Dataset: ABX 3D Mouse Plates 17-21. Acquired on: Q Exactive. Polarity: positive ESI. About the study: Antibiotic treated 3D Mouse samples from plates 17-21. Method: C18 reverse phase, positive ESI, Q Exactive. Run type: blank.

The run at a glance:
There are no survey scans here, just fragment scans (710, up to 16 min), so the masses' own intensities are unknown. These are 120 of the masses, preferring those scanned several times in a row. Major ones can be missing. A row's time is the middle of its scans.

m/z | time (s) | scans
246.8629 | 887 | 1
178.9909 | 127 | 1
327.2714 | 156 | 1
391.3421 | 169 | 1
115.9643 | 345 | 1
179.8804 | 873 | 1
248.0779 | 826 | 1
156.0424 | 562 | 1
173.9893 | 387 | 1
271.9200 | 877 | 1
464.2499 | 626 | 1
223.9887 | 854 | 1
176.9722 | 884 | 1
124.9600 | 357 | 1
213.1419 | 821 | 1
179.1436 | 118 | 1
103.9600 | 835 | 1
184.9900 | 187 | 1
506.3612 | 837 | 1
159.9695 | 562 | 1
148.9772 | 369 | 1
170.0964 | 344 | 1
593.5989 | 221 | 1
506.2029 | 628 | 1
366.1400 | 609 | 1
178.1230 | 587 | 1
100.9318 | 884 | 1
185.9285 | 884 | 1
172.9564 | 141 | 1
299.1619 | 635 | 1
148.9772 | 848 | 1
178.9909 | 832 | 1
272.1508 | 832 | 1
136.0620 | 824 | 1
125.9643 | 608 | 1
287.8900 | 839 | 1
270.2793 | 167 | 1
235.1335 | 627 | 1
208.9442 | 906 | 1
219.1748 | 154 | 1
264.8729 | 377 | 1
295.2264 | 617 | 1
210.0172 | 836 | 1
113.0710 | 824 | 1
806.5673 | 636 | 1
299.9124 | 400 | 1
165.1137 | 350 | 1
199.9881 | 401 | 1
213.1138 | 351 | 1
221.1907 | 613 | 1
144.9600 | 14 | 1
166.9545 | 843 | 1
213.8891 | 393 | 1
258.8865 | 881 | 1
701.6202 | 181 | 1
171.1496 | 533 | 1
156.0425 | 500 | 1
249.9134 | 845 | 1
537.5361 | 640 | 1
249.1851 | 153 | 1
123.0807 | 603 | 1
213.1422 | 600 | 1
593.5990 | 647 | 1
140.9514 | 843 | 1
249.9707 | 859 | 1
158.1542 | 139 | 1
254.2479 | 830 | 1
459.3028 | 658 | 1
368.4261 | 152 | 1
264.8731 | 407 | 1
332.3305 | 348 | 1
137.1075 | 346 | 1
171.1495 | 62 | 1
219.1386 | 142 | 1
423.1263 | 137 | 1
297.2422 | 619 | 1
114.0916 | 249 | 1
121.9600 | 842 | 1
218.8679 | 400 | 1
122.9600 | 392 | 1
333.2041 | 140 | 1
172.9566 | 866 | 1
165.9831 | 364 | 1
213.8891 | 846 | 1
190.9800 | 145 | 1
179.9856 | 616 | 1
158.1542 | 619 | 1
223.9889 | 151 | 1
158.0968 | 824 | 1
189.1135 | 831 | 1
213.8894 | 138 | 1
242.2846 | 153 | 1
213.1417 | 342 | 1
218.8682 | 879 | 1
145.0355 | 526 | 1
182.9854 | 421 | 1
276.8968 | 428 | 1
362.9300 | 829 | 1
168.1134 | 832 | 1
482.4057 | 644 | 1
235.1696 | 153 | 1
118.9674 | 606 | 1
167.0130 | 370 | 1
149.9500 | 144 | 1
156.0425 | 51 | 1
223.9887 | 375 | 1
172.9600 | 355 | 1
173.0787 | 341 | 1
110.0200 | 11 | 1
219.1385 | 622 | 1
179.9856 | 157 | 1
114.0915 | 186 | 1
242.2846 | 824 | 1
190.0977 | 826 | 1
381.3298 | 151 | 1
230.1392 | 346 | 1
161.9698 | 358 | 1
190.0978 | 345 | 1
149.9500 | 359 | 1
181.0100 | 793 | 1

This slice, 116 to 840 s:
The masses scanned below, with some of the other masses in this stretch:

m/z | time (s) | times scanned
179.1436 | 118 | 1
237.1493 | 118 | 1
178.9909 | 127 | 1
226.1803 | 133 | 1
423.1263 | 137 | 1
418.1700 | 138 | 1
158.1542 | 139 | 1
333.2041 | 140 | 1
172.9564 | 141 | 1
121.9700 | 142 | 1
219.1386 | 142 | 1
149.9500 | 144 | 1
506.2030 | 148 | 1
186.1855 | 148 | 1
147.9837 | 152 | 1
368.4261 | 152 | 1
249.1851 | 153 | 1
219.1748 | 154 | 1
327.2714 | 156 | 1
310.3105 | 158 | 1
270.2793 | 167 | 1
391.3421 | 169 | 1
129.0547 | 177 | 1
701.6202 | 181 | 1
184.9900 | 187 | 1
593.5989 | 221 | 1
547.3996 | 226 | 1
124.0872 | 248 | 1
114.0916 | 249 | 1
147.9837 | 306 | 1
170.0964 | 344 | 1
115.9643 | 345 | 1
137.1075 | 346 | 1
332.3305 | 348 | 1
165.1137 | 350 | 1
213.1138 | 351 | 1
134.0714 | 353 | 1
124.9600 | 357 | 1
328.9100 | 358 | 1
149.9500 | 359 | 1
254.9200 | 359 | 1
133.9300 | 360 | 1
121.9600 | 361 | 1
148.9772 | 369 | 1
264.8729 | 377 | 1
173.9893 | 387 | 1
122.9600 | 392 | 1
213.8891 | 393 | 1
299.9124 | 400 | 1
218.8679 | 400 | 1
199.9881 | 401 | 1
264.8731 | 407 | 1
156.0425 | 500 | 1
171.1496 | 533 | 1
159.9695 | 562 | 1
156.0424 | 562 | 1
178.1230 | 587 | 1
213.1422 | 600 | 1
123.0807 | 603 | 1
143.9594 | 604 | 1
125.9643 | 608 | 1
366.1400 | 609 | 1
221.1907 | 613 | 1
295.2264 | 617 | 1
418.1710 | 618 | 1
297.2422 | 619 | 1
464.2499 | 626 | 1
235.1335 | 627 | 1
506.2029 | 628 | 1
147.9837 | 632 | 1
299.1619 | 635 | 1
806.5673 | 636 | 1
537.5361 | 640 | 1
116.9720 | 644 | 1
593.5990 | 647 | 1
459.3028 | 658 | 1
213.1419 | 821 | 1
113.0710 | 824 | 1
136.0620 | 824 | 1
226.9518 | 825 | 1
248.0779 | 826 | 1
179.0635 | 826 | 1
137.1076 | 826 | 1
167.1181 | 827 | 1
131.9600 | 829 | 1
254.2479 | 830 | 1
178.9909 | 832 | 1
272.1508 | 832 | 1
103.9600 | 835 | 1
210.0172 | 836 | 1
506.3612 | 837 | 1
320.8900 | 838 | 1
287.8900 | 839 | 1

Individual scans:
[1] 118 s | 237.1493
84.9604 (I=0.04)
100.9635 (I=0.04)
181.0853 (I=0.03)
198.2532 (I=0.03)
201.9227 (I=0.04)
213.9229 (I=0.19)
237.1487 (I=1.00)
Reads as inorganic or metal-containing ion. A better scan would help confirm this. (p = 0.78)

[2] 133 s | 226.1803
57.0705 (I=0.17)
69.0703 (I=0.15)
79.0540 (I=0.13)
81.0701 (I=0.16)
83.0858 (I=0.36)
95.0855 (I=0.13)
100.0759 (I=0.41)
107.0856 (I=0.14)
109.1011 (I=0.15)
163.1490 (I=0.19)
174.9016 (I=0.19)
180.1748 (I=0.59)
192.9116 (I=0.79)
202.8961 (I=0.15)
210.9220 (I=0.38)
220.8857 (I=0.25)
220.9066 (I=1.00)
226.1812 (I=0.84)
Ion formula C13H24NO2+; adduct and structure open. A better scan would help confirm this. (p = 0.98).
Annotated peaks:
- 226.1812 precursor
- 180.1748 C12H22N+ (CH2O2 lost)
- 163.1490 C12H19+ (CH5NO2 lost)
- 109.1011 C8H13+
- 107.0856 C8H11+
- 100.0759 C5H10NO+
- 95.0855 C7H11+
- 83.0858 C6H11+
- 81.0701 C6H9+
- 79.0540 C6H7+
- 69.0703 C5H9+
- 57.0705 C4H9+
Ranked candidates:
- 13-amino-13-oxotridecanoic acid, NC(=O)CCCCCCCCCCCC(=O)O as [M+H-H2O]+ (in silico) 8%
- azacyclotetradecane-2,14-dione, O=C1CCCCCCCCCCCC(=O)N1 as [M+H]+ 3%
- 12-(methylamino)-12-oxododecanoic acid, CNC(=O)CCCCCCCCCCC(=O)O as [M+H-H2O]+ 3%
- not listed 86%

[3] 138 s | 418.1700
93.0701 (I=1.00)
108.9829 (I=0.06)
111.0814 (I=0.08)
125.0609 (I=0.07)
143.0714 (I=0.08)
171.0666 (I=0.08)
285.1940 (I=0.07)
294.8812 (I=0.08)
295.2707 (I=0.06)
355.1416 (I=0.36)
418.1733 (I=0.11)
Ion C18H28NO10+, likely [M+NH4]+ of C18H24O10; structure open. (p = 0.91). Class: Carboxylic acids and derivatives. This ion alone may not settle the call.
Annotated peaks:
- 418.1733 precursor
- 111.0814 C7H11O+
- 93.0701 C7H9+

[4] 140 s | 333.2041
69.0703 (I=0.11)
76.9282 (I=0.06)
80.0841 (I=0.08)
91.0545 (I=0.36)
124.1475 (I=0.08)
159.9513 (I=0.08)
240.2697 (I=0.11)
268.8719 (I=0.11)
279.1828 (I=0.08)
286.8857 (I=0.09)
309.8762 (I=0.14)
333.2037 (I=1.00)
Unknown.

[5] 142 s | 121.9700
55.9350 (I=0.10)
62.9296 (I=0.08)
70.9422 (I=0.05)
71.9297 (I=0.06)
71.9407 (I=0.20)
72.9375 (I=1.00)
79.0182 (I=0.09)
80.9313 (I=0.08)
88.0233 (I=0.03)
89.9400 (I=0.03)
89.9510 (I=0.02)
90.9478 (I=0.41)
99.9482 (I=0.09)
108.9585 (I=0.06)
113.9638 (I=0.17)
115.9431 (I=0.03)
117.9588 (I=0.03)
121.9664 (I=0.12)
Reads as inorganic or metal-containing ion. (p = 0.80)

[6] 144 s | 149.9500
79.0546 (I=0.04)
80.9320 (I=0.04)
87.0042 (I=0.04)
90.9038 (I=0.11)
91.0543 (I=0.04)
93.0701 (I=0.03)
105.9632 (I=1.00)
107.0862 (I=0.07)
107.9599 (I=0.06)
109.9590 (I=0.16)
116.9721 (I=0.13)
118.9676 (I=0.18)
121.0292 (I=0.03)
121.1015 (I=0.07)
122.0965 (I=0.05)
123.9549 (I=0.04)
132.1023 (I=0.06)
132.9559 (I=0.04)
Reads as inorganic or metal-containing ion. (p = 0.80)

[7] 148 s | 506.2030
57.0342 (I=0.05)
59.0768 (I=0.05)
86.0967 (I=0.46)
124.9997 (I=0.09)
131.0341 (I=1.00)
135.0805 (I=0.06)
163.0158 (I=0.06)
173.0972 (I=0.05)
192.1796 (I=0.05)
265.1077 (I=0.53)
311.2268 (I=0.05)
Ion formula C25H32NO10+; adduct and structure open. (p = 0.96).
Annotated peaks:
- 265.1077 C14H17O5+
- 135.0805 C9H11O+
- 131.0341 C5H7O4+
- 57.0342 C3H5O+

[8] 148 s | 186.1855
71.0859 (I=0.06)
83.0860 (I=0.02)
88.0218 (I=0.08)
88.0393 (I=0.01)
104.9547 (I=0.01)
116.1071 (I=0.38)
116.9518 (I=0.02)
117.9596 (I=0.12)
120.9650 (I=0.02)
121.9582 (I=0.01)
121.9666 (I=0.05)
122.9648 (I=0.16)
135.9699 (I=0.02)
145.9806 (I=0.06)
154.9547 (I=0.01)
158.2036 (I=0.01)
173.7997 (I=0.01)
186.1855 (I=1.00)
Best ion formula, uncertain: C11H24NO+.

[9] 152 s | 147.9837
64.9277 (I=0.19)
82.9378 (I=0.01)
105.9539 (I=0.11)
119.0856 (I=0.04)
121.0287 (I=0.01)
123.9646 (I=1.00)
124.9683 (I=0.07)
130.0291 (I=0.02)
Reads as inorganic or metal-containing ion. (p = 0.80)

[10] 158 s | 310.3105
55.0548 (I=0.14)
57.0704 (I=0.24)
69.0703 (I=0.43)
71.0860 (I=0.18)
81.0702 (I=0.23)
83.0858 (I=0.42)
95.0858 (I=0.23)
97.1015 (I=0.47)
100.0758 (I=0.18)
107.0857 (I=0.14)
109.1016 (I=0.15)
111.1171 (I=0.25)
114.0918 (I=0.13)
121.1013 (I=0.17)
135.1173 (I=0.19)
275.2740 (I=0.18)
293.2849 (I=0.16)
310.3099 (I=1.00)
A weak lead: FA 20:1 amide, C20H39NO, [M+H]+. (p = 0.50).
Annotated peaks:
- 310.3099 precursor
- 293.2849 C20H37O+ (NH3 lost)
- 275.2740 C20H35+ (H2O + NH3 lost)
- 135.1173 C10H15+
- 121.1013 C9H13+
- 114.0918 C6H12NO+
- 111.1171 C8H15+
- 109.1016 C8H13+
- 107.0857 C8H11+
- 100.0758 C5H10NO+
- 97.1015 C7H13+
- 95.0858 C7H11+
- 83.0858 C6H11+
- 81.0702 C6H9+
- 71.0860 C5H11+
- 69.0703 C5H9+
- 57.0704 C4H9+
- 55.0548 C4H7+

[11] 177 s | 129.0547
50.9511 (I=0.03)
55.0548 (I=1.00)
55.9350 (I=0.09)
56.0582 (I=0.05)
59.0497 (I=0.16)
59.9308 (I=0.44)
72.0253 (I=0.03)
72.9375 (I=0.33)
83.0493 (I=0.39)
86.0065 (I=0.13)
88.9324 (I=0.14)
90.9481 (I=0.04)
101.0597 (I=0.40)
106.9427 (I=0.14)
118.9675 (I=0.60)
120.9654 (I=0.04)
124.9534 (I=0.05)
Ion formula C6H9O3+; adduct and structure open. This ion alone may not settle the call. (p = 0.93).
Annotated peaks:
- 101.0597 C5H9O2+ (CO lost)
- 83.0493 C5H7O+ (CH2O2 lost)
- 59.0497 C3H7O+ (C3H2O2 lost)
- 55.0548 C4H7+ (C2H2O3 lost)

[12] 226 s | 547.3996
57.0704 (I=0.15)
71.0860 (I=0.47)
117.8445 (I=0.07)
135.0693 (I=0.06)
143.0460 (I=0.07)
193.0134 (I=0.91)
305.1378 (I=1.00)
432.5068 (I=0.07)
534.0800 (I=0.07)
Ion C33H55O6+, likely [M+H]+ of C33H54O6; structure open. (p = 0.99).
Annotated peaks:
- 305.1378 C17H21O5+
- 193.0134 C9H5O5+
- 71.0860 C5H11+
- 57.0704 C4H9+

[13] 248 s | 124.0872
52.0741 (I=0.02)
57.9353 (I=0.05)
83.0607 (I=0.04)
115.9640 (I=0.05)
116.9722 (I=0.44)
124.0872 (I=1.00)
Ion C6H10N3+, likely [M+H]+ of C6H9N3; structure open.

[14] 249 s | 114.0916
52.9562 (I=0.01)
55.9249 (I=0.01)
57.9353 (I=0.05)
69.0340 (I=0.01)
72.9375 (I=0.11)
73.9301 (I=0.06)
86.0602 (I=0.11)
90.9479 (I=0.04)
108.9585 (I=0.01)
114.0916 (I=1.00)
Ion C6H12NO+, likely [M+H]+ of C6H11NO; structure open.

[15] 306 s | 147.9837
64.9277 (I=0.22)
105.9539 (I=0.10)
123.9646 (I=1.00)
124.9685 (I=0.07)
Reads as inorganic or metal-containing ion. (p = 0.80)

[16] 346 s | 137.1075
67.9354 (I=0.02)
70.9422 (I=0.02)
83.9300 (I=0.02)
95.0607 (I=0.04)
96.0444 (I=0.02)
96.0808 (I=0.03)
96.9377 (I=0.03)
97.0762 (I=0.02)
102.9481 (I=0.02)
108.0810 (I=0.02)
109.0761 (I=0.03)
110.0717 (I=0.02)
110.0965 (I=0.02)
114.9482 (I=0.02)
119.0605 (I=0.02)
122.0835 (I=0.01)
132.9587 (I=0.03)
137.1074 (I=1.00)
Ion formula C8H13N2+; adduct and structure open. A better scan would help confirm this.

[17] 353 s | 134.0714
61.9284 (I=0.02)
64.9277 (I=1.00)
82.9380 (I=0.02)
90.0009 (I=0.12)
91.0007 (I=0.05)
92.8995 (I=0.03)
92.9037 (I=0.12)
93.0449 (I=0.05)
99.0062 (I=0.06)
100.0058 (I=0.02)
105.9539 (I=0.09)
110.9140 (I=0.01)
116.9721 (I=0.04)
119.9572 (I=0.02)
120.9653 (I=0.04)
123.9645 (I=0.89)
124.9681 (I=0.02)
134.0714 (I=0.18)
Ion formula C7H8N3+; adduct and structure open. Some main peaks are unassigned, so the spectrum may be mixed.

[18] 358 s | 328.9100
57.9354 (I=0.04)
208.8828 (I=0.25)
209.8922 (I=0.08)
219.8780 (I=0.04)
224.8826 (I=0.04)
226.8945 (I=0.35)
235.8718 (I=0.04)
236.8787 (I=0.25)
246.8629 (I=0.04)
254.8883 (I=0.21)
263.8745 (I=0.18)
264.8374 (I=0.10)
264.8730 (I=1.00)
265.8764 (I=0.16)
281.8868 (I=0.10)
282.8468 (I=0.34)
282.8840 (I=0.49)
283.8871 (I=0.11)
Reads as inorganic or metal-containing ion. (p = 0.80)

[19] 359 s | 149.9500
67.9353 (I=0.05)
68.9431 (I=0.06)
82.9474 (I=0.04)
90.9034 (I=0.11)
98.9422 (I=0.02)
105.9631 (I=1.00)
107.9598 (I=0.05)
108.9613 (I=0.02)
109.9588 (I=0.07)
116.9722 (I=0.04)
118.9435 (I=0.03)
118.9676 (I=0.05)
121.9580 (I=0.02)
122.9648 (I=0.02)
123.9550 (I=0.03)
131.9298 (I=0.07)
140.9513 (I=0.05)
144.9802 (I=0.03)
Reads as inorganic or metal-containing ion. (p = 0.80)

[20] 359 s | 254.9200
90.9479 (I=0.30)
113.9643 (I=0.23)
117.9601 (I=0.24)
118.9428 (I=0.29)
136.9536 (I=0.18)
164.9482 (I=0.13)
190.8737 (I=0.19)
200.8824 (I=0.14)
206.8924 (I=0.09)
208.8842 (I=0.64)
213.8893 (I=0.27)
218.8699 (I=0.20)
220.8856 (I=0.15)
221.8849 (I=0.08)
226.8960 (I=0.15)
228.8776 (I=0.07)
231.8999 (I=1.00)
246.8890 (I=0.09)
Reads as inorganic or metal-containing ion. (p = 0.80)

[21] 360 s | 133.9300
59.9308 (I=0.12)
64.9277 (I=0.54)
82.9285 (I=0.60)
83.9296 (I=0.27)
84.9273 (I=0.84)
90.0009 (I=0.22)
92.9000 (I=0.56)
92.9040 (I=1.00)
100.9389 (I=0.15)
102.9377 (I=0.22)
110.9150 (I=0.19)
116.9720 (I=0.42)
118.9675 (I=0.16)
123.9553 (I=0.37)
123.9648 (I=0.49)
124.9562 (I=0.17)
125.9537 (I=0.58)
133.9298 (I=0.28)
Reads as inorganic or metal-containing ion. (p = 0.80)

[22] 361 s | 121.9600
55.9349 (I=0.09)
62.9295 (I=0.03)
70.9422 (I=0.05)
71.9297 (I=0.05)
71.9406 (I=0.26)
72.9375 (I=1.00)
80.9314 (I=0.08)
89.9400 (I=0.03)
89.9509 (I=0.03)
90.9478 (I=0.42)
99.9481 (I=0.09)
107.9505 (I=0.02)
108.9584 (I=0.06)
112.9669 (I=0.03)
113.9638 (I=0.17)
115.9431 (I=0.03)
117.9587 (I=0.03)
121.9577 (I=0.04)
Reads as inorganic or metal-containing ion. (p = 0.80)

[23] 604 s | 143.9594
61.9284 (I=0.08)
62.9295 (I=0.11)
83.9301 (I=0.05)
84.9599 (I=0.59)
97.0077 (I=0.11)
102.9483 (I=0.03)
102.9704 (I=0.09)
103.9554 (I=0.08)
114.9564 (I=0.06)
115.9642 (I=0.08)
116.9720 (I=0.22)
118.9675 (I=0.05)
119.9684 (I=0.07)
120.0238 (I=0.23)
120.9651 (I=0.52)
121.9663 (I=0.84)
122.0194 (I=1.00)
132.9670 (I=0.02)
Reads as inorganic or metal-containing ion. (p = 0.80)

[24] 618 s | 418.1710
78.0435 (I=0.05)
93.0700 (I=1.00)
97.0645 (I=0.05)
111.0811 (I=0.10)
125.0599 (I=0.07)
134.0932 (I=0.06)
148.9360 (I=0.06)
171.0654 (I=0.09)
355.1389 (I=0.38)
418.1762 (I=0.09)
Ion C18H28NO10+, likely [M+NH4]+ of C18H24O10; structure open. This ion alone may not settle the call. (p = 0.86).
Annotated peaks:
- 355.1389 C17H23O8+ (CH5NO2 lost)
- 171.0654 C8H11O4+
- 125.0599 C7H9O2+
- 111.0811 C7H11O+
- 97.0645 C6H9O+
- 93.0700 C7H9+

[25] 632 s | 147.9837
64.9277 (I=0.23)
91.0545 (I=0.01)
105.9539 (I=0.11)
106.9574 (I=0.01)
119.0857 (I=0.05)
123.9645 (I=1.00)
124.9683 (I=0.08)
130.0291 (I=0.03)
Reads as inorganic or metal-containing ion. (p = 0.80)

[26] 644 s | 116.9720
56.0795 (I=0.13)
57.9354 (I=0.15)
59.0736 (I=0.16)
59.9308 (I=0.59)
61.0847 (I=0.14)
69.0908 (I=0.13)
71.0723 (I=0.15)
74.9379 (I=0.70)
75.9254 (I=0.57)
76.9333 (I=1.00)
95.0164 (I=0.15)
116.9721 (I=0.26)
Reads as inorganic or metal-containing ion. (p = 0.80)

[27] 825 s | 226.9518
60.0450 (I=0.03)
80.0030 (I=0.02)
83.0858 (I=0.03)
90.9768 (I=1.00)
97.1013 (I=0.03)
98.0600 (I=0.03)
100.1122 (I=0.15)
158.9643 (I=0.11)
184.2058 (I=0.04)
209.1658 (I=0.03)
Reads as salt cluster ion. (p = 0.97)

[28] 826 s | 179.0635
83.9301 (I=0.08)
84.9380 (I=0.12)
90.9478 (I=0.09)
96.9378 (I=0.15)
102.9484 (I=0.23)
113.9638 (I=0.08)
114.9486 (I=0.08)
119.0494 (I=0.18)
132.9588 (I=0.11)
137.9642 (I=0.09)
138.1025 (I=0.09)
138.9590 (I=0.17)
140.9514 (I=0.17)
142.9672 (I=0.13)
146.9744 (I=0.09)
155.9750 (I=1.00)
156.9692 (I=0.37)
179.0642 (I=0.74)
Reads as inorganic or metal-containing ion. (p = 0.80)

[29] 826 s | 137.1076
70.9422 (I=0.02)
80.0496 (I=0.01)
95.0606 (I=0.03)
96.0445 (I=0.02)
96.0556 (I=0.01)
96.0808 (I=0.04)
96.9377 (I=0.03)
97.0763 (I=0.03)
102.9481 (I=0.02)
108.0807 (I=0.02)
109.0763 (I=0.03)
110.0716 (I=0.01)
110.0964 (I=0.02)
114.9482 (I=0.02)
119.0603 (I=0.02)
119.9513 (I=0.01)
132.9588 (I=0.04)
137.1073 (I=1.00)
Ion formula C8H13N2+; adduct and structure open. A better scan would help confirm this.

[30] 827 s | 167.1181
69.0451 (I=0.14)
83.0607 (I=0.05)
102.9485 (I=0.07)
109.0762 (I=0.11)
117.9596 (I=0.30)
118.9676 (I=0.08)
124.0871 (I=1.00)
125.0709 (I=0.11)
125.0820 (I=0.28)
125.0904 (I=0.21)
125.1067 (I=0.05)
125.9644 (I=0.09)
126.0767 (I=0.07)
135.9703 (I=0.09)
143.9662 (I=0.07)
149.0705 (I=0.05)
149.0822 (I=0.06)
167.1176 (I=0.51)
Best ion formula, uncertain: C9H15N2O+. This spectrum alone may not be enough to confirm it.

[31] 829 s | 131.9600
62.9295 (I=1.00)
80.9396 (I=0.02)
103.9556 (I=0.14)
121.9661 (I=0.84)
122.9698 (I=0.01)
Reads as inorganic or metal-containing ion. (p = 0.80)

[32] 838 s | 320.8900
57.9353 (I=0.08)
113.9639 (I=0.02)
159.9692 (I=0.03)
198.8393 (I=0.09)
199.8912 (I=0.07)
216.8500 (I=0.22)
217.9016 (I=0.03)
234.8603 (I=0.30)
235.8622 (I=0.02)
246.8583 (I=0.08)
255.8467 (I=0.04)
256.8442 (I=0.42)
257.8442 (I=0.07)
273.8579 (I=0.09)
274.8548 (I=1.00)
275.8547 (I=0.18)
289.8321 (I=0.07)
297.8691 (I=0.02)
Reads as inorganic or metal-containing ion. (p = 0.80)

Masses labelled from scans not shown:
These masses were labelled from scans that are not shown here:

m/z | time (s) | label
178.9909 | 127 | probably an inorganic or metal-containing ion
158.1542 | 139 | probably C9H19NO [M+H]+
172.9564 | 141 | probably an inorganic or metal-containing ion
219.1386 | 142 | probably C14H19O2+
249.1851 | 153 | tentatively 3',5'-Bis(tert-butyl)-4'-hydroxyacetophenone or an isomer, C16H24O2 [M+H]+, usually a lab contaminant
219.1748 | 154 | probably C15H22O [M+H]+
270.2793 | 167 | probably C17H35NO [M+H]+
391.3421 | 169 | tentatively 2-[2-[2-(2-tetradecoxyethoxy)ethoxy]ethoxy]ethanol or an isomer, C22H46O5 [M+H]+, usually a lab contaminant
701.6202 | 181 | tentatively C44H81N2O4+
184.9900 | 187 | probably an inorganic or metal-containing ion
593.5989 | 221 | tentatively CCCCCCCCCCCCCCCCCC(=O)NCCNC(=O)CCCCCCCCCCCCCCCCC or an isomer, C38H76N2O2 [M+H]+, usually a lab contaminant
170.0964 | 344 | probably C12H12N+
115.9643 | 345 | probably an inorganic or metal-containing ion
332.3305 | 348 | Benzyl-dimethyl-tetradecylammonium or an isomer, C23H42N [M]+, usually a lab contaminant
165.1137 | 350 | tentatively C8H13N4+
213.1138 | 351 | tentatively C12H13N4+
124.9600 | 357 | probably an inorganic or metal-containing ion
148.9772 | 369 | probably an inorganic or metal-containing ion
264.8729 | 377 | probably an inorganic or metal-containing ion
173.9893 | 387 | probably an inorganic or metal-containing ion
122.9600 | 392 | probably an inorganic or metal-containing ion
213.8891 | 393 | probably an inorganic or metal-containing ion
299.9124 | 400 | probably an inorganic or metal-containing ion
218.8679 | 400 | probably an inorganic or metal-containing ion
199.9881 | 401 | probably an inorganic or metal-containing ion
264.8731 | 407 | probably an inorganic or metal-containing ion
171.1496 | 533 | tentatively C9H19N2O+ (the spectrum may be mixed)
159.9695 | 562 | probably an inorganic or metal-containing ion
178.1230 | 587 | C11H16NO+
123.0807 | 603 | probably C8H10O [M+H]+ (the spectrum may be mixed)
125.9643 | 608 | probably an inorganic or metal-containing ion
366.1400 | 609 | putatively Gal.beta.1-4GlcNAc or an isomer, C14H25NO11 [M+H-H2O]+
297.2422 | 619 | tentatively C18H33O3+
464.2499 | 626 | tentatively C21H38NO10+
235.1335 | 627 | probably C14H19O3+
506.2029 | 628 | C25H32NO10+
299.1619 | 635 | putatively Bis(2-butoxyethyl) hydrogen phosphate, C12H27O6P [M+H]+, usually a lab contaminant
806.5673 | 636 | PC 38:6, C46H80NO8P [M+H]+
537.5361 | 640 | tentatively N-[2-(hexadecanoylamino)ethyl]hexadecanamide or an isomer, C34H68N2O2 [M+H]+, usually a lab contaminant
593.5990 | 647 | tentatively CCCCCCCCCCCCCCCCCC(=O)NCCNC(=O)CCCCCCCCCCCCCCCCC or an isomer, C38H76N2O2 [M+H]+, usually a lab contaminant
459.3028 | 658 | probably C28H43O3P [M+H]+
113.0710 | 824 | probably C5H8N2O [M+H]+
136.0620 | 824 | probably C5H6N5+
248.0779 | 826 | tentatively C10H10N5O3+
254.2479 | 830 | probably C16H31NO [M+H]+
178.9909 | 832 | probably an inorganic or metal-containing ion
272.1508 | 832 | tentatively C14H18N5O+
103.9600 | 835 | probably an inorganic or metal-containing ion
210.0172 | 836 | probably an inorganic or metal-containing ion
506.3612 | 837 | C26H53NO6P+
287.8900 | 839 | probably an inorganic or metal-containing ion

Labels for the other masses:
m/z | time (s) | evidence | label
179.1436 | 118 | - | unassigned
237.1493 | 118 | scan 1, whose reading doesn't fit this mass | unassigned
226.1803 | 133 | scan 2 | probably C13H24NO2+
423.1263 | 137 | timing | probably [M+Na]+ of the molecule that gives 418.1700 (C18H24O10)
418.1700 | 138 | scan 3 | probably C18H24O10 [M+NH4]+
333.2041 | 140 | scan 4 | unassigned
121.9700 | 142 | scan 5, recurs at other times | probably an inorganic or metal-containing ion (perhaps background, or a peak's tail)
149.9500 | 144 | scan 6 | probably an inorganic or metal-containing ion
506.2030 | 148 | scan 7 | C25H32NO10+
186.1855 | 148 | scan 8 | tentatively C11H24NO+
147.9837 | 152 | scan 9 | probably an inorganic or metal-containing ion
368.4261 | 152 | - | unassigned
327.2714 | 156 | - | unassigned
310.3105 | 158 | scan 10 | tentatively FA 20:1 amide, C20H39NO [M+H]+
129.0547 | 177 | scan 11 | probably C6H9O3+
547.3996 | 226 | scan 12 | probably C33H54O6 [M+H]+
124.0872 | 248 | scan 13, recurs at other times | probably C6H9N3 [M+H]+ (perhaps background, or a peak's tail)
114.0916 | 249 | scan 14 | probably C6H11NO [M+H]+
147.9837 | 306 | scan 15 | probably an inorganic or metal-containing ion
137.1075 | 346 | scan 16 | probably C8H13N2+
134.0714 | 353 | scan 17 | probably C7H8N3+ (the spectrum may be mixed)
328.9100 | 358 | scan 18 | probably an inorganic or metal-containing ion
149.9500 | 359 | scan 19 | probably an inorganic or metal-containing ion
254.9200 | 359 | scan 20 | probably an inorganic or metal-containing ion
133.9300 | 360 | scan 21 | probably an inorganic or metal-containing ion
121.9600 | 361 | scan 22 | probably an inorganic or metal-containing ion
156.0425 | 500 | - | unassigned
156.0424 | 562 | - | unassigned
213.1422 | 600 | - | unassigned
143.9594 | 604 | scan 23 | probably an inorganic or metal-containing ion
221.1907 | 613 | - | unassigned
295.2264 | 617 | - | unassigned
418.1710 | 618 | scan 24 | probably C18H24O10 [M+NH4]+
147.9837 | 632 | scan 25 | probably an inorganic or metal-containing ion
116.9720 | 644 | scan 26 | probably an inorganic or metal-containing ion
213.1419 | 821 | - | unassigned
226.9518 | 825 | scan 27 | probably a salt cluster ion
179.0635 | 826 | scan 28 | probably an inorganic or metal-containing ion
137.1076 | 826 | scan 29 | probably C8H13N2+
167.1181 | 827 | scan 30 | tentatively C9H15N2O+
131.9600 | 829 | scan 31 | probably an inorganic or metal-containing ion
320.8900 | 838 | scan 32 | probably an inorganic or metal-containing ion

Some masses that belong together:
- At 138 s, 2 masses probably come from one molecule, C18H24O10: 418.1700 [M+NH4]+ and 423.1263 [M+Na]+.